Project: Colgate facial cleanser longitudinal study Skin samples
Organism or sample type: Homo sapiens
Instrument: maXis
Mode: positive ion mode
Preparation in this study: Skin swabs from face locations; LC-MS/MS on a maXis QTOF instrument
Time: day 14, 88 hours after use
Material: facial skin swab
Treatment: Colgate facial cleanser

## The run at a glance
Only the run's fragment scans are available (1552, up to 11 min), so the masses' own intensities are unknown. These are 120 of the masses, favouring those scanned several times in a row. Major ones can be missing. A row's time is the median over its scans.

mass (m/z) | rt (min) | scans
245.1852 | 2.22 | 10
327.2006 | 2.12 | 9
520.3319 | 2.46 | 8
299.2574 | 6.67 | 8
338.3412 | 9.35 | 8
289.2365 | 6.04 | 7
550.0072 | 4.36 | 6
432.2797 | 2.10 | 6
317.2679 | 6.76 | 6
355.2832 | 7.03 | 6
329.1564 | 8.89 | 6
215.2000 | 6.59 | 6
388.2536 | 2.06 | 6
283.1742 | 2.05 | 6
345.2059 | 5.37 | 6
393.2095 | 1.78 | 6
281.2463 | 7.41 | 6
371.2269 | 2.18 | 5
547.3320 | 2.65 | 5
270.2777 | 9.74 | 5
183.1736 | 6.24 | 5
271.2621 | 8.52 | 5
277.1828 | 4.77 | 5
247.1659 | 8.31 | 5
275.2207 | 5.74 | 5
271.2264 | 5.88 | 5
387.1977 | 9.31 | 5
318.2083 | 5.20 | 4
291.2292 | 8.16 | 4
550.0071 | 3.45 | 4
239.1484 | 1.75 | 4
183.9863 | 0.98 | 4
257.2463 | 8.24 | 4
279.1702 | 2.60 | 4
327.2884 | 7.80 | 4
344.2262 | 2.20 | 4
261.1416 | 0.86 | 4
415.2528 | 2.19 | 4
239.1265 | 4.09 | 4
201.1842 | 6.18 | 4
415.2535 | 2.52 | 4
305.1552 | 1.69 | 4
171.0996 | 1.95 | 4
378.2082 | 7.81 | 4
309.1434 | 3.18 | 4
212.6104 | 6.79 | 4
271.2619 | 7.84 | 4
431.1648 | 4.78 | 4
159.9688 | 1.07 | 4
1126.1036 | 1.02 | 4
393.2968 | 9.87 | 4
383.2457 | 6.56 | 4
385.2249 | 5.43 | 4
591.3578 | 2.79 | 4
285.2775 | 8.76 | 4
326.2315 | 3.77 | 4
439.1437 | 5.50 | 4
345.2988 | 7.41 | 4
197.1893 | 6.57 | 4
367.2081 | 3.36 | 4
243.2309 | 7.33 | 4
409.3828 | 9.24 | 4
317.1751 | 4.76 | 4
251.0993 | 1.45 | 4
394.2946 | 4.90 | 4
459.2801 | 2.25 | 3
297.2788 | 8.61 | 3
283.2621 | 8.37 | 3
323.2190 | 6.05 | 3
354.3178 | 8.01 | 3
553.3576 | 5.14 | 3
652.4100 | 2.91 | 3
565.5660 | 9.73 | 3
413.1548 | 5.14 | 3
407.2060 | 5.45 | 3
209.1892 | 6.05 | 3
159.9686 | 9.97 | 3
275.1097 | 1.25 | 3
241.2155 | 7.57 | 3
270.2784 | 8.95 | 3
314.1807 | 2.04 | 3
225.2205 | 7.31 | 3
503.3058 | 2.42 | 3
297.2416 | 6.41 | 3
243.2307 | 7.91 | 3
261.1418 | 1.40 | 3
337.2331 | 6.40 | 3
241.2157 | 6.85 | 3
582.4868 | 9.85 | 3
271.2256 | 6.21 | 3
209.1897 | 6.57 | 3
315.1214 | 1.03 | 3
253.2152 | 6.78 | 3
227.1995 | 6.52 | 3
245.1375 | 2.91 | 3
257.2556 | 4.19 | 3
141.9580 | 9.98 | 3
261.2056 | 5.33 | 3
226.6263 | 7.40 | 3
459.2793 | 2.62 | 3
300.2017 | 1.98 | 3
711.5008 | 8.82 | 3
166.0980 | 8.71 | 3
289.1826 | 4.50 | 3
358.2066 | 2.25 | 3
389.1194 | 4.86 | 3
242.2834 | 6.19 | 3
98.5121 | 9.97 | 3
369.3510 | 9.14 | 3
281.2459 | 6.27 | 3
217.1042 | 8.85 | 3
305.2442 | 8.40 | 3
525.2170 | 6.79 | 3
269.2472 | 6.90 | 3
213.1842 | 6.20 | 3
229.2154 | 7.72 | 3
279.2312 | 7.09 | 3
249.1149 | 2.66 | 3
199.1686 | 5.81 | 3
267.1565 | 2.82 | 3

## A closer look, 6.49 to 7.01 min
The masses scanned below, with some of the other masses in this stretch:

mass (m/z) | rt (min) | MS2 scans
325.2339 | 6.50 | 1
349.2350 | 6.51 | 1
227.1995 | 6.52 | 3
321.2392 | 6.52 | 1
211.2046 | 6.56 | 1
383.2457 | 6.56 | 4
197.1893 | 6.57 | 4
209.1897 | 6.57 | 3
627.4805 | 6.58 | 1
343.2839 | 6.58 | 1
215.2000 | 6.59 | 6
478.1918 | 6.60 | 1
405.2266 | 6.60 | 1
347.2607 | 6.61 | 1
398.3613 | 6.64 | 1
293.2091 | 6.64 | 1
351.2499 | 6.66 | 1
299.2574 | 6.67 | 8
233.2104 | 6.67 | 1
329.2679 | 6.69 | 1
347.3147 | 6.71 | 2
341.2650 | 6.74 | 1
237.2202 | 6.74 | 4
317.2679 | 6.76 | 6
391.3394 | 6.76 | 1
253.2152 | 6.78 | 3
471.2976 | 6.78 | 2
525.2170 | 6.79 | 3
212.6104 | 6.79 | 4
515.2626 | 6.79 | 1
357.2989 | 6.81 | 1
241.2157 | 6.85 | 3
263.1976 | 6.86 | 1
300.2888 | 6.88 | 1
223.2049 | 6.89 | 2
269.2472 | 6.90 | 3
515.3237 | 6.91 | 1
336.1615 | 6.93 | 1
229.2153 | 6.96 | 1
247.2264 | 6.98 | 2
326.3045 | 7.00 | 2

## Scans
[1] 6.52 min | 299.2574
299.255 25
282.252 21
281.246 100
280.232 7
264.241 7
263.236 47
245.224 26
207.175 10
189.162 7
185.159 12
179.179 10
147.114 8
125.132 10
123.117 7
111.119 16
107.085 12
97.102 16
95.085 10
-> Composition C18H35O3+; not identified further. Confidence 1.00.
Annotated peaks: 299.255 C18H35O3+ (precursor); 281.246 C18H33O2+ (H2O lost); 263.236 C18H31O+ (2 H2O lost); 245.224 C18H29+ (3 H2O lost); 179.179 C13H23+; 125.132 C9H17+; 123.117 C9H15+; 107.085 C8H11+; 97.102 C7H13+; 95.085 C7H11+

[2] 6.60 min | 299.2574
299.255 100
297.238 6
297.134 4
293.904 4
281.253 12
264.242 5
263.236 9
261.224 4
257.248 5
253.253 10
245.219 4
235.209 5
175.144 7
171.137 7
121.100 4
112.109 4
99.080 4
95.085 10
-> Composition C18H35O3+; not identified further.

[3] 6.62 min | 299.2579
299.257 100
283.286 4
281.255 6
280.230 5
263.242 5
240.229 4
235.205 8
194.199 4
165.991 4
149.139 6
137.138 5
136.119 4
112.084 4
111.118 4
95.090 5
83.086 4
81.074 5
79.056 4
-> Tentative composition C18H35O3+.

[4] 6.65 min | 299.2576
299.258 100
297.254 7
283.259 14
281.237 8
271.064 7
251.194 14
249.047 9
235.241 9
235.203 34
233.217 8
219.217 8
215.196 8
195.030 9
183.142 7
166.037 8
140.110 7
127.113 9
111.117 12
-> Composition C18H35O3+; not identified further.

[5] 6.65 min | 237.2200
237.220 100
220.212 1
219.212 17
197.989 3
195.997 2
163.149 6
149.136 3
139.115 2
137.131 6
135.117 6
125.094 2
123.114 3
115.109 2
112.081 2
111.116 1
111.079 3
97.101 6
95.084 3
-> Composition C16H29O+; not identified further. Confidence 0.99.
Annotated peaks: 237.220 C16H29O+ (precursor); 219.212 C16H27+ (H2O lost); 163.149 C12H19+ (C4H10O lost); 137.131 C10H17+; 135.117 C10H15+; 111.116 C8H15+; 97.101 C7H13+

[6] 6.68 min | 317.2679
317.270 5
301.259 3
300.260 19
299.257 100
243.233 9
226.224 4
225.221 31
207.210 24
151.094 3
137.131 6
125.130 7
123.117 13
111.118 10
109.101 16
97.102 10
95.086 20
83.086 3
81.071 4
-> Probably MG 15:0, C18H36O4, as [M+H]+. Confidence 0.81.
Annotated peaks: 317.270 C18H37O4+ (precursor); 299.257 C18H35O3+ (H2O lost); 243.233 C15H31O2+ (C3H6O2 lost); 225.221 C15H29O+ (C3H8O3 lost); 207.210 C15H27+; 123.117 C9H15+; 109.101 C8H13+; 97.102 C7H13+; 95.086 C7H11+

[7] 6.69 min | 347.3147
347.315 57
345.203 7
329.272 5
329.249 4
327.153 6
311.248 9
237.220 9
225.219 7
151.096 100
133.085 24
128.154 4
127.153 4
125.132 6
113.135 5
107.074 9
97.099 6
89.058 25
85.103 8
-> C20H43O4+; most likely C20H42O4 as [M+H]+. No structure assigned. Confidence 0.96.
Annotated peaks: 347.315 C20H43O4+ (precursor); 151.096 C6H15O4+; 125.132 C9H17+
Chance of each structure for C20H42O4 [M+H]+: 2-[2-(2-tetradecoxyethoxy)ethoxy]ethanol, CCCCCCCCCCCCCCOCCOCCOCCO 0.38; something else 0.62

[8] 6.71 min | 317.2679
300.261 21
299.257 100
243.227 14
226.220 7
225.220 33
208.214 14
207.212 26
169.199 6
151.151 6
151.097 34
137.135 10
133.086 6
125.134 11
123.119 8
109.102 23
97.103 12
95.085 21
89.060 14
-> Tentatively the lipid MG 15:0 (C18H36O4, [M+H]+). A better scan would help confirm this. Confidence 0.54.
Annotated peaks: 299.257 C18H35O3+ (H2O lost); 225.220 C15H29O+ (C3H8O3 lost); 207.212 C15H27+; 151.097 C6H15O4+; 95.085 C7H11+

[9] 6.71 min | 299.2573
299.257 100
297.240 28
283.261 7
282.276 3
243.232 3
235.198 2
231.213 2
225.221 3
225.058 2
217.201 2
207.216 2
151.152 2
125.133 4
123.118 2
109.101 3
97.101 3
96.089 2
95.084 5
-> Composition C18H35O3+; not identified further.

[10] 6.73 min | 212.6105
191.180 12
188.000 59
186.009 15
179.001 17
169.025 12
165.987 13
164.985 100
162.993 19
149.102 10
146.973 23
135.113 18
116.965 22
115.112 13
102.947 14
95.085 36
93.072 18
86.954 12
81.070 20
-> No confident match or formula.

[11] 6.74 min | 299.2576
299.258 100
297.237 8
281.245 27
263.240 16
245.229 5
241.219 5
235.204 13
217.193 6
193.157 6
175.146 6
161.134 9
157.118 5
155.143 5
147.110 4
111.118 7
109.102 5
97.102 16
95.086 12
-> Composition C18H35O3+; not identified further.

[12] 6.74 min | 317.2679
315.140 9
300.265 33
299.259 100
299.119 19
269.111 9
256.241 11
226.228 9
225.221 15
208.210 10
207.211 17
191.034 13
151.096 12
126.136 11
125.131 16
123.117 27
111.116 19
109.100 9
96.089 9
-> Composition C18H37O4+; not identified further. Confidence 0.99.
Annotated peaks: 299.259 C18H35O3+ (H2O lost); 225.221 C15H29O+ (C3H8O3 lost); 207.211 C15H27+; 151.096 C6H15O4+; 125.131 C9H17+; 123.117 C9H15+; 111.116 C8H15+

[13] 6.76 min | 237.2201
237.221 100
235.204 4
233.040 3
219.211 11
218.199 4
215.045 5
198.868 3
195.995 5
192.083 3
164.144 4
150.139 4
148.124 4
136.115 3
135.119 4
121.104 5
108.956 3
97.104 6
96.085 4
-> Tentative composition C16H29O+.

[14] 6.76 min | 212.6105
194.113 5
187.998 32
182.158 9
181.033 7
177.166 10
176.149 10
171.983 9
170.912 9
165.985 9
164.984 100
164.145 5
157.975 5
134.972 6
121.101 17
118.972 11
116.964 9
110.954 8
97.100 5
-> Unassigned.

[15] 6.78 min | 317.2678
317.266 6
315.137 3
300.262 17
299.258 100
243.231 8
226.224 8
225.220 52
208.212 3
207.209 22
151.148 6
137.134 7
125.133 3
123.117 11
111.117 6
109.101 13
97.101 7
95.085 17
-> Probably MG 15:0, C18H36O4, as [M+H]+. Confidence 0.81.
Annotated peaks: 317.266 C18H37O4+ (precursor); 299.258 C18H35O3+ (H2O lost); 243.231 C15H31O2+ (C3H6O2 lost); 225.220 C15H29O+ (C3H8O3 lost); 207.209 C15H27+; 151.148 C11H19+; 123.117 C9H15+; 111.117 C8H15+; 109.101 C8H13+; 97.101 C7H13+; 95.085 C7H11+

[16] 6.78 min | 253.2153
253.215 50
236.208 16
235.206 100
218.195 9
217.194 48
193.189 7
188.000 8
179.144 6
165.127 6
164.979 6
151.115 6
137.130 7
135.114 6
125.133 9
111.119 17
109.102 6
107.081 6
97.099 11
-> Composition C16H29O2+; not identified further. A better scan would help confirm this. Confidence 0.98.
Annotated peaks: 253.215 C16H29O2+ (precursor); 235.206 C16H27O+ (H2O lost); 217.194 C16H25+ (2 H2O lost); 165.127 C11H17O+ (C5H12O lost); 125.133 C9H17+; 109.102 C8H13+

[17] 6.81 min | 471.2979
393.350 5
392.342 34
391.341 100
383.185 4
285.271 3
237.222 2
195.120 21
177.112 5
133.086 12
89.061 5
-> [M+H]+ of C22H46O8S; probably CCCCCCCCCCCCCCOCCOCCOCCOCCOS(=O)(=O)O or a near isomer. Confidence 0.71.
Annotated peaks: 391.341 C22H47O5+ (SO3 lost); 195.120 C12H19S+; 177.112 C8H17O4+; 133.086 C6H13O3+

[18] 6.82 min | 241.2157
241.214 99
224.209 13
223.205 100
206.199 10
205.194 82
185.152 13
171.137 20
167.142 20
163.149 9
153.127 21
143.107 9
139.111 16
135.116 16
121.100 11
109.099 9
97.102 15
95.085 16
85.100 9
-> Composition C15H29O2+; not identified further. May be an in-source fragment. Confidence 1.00.
Annotated peaks: 241.214 C15H29O2+ (precursor); 223.205 C15H27O+ (H2O lost); 205.194 C15H25+ (2 H2O lost); 185.152 C11H21O2+ (C4H8 lost); 171.137 C10H19O2+ (C5H10 lost); 167.142 C11H19O+ (C4H10O lost); 163.149 C12H19+; 153.127 C10H17O+ (C5H12O lost); 143.107 C8H15O2+ (C7H14 lost); 139.111 C9H15O+; 121.100 C9H13+; 97.102 C7H13+; 95.085 C7H11+; 85.100 C6H13+

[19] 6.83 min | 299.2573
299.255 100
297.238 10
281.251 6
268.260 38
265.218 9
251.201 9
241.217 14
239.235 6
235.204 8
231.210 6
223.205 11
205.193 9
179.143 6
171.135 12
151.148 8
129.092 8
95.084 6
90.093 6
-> Precursor loses C2H4O2 to 239.235. Small ions: 151.148 C11H19+, 90.093 C4H12NO+.

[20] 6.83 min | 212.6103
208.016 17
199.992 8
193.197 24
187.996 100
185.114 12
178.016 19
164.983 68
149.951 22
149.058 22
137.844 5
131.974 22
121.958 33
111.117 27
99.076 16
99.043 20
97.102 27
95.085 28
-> Unknown.

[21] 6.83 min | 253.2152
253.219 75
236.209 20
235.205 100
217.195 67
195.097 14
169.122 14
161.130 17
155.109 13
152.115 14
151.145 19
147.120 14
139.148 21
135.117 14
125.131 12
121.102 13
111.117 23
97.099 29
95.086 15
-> Precursor loses H2O to 235.205, 2 H2O to 217.195. Formula candidates: C16H29O2+, score 0.91. Under C16H29O2+: assigned ions: 235.205 C16H27O+, 217.195 C16H25+, 169.122 C10H17O2+, 139.148 C10H19+, 135.117 C10H15+, 125.131 C9H17+, 121.102 C9H13+, 111.117 C8H15+, 95.086 C7H11+.

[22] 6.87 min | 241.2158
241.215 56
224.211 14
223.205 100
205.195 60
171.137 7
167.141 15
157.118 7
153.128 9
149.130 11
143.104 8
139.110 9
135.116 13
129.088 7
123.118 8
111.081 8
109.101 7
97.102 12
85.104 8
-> Composition C15H29O2+; not identified further. May be an in-source fragment. Confidence 1.00.
Annotated peaks: 241.215 C15H29O2+ (precursor); 223.205 C15H27O+ (H2O lost); 205.195 C15H25+ (2 H2O lost); 171.137 C10H19O2+ (C5H10 lost); 153.128 C10H17O+ (C5H12O lost); 123.118 C9H15+; 111.081 C7H11O+; 109.101 C8H13+; 97.102 C7H13+

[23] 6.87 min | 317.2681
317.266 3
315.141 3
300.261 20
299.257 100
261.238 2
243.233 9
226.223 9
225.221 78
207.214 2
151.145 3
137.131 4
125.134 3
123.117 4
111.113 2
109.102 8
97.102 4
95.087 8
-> Probably MG 15:0, C18H36O4, as [M+H]+. Confidence 0.81.
Annotated peaks: 317.266 C18H37O4+ (precursor); 299.257 C18H35O3+ (H2O lost); 243.233 C15H31O2+ (C3H6O2 lost); 225.221 C15H29O+ (C3H8O3 lost); 123.117 C9H15+; 109.102 C8H13+

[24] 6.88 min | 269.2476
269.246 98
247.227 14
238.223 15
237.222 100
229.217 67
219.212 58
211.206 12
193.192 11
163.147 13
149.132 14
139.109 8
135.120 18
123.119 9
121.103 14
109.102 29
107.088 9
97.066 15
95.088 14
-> Probably FA 16:1 methyl ester, C17H32O2, as [M+H]+. A better scan would help confirm this. Confidence 0.70.
Annotated peaks: 269.246 C17H33O2+ (precursor); 237.222 C16H29O+ (CH4O lost); 229.217 C14H29O2+ (C3H4 lost); 219.212 C16H27+; 211.206 C14H27O+ (C3H6O lost); 109.102 C8H13+

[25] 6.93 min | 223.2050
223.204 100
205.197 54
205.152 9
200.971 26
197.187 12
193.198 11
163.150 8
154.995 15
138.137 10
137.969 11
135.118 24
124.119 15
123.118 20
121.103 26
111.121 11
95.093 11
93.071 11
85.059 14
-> Composition C15H27O+; not identified further. May be an in-source fragment.

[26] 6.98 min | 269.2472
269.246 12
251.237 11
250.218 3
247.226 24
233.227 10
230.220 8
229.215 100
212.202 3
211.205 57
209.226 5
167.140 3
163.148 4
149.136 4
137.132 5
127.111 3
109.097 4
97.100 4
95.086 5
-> Composition C17H33O2+; not identified further. Confidence 0.99.
Annotated peaks: 269.246 C17H33O2+ (precursor); 251.237 C17H31O+ (H2O lost); 233.227 C17H29+ (2 H2O lost); 229.215 C14H29O2+ (C3H4 lost); 211.205 C14H27O+ (C3H6O lost); 209.226 C15H29+ (C2H4O2 lost); 137.132 C10H17+; 95.086 C7H11+

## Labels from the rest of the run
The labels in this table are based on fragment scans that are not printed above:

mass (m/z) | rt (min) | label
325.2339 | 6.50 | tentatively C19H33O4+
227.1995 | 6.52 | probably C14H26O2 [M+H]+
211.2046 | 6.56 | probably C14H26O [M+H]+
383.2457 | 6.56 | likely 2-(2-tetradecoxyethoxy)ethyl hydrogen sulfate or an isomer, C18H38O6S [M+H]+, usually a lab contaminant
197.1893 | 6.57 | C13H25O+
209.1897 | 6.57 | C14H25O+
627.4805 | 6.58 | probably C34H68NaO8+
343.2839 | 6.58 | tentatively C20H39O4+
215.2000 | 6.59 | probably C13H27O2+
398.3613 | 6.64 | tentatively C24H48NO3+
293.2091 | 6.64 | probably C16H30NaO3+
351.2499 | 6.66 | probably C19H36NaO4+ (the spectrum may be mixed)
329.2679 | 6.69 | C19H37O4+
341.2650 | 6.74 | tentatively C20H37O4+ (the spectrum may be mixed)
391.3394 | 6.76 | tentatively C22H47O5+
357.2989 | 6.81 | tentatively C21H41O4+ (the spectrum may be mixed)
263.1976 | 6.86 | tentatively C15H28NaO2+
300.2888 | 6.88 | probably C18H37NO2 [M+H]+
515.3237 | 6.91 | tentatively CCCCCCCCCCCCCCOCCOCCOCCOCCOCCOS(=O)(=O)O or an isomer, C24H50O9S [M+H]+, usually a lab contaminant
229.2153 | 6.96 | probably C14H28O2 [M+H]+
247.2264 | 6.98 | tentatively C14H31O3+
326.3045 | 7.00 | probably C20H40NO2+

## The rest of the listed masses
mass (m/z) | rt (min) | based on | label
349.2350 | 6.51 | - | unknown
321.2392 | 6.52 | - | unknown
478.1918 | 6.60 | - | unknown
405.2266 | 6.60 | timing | probably [M+Na]+ of the molecule that gives 383.2457 (C18H38O6S), usually a lab contaminant
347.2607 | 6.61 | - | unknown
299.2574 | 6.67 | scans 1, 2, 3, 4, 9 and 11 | C18H35O3+
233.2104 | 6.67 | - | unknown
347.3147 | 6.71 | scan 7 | probably C20H42O4 [M+H]+
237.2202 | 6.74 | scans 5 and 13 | C16H29O+
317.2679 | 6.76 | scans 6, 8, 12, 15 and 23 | likely MG 15:0, C18H36O4 [M+H]+
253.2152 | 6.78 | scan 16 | probably C16H29O2+
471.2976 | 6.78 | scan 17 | likely CCCCCCCCCCCCCCOCCOCCOCCOCCOS(=O)(=O)O or an isomer, C22H46O8S [M+H]+, usually a lab contaminant
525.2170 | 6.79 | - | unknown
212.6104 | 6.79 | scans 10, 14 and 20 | unknown
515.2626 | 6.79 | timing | probably [M+2Na-H]+ of the molecule that gives 471.2976 (likely CCCCCCCCCCCCCCOCCOCCOCCOCCOS(=O)(=O)O or an isomer), usually a lab contaminant
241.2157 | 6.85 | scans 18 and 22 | C15H29O2+
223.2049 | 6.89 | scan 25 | probably C15H27O+
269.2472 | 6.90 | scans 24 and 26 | likely FA 16:1 methyl ester, C17H32O2 [M+H]+
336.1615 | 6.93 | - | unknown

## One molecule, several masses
- At 6.56 min, 2 masses probably come from one molecule, likely 2-(2-tetradecoxyethoxy)ethyl hydrogen sulfate or an isomer (C18H38O6S), usually a lab contaminant: 383.2457 [M+H]+ and 405.2266 [M+Na]+.
- At 6.78 min, 2 masses probably come from one molecule, likely CCCCCCCCCCCCCCOCCOCCOCCOCCOS(=O)(=O)O or an isomer (C22H46O8S), usually a lab contaminant: 471.2976 [M+H]+ and 515.2626 [M+2Na-H]+.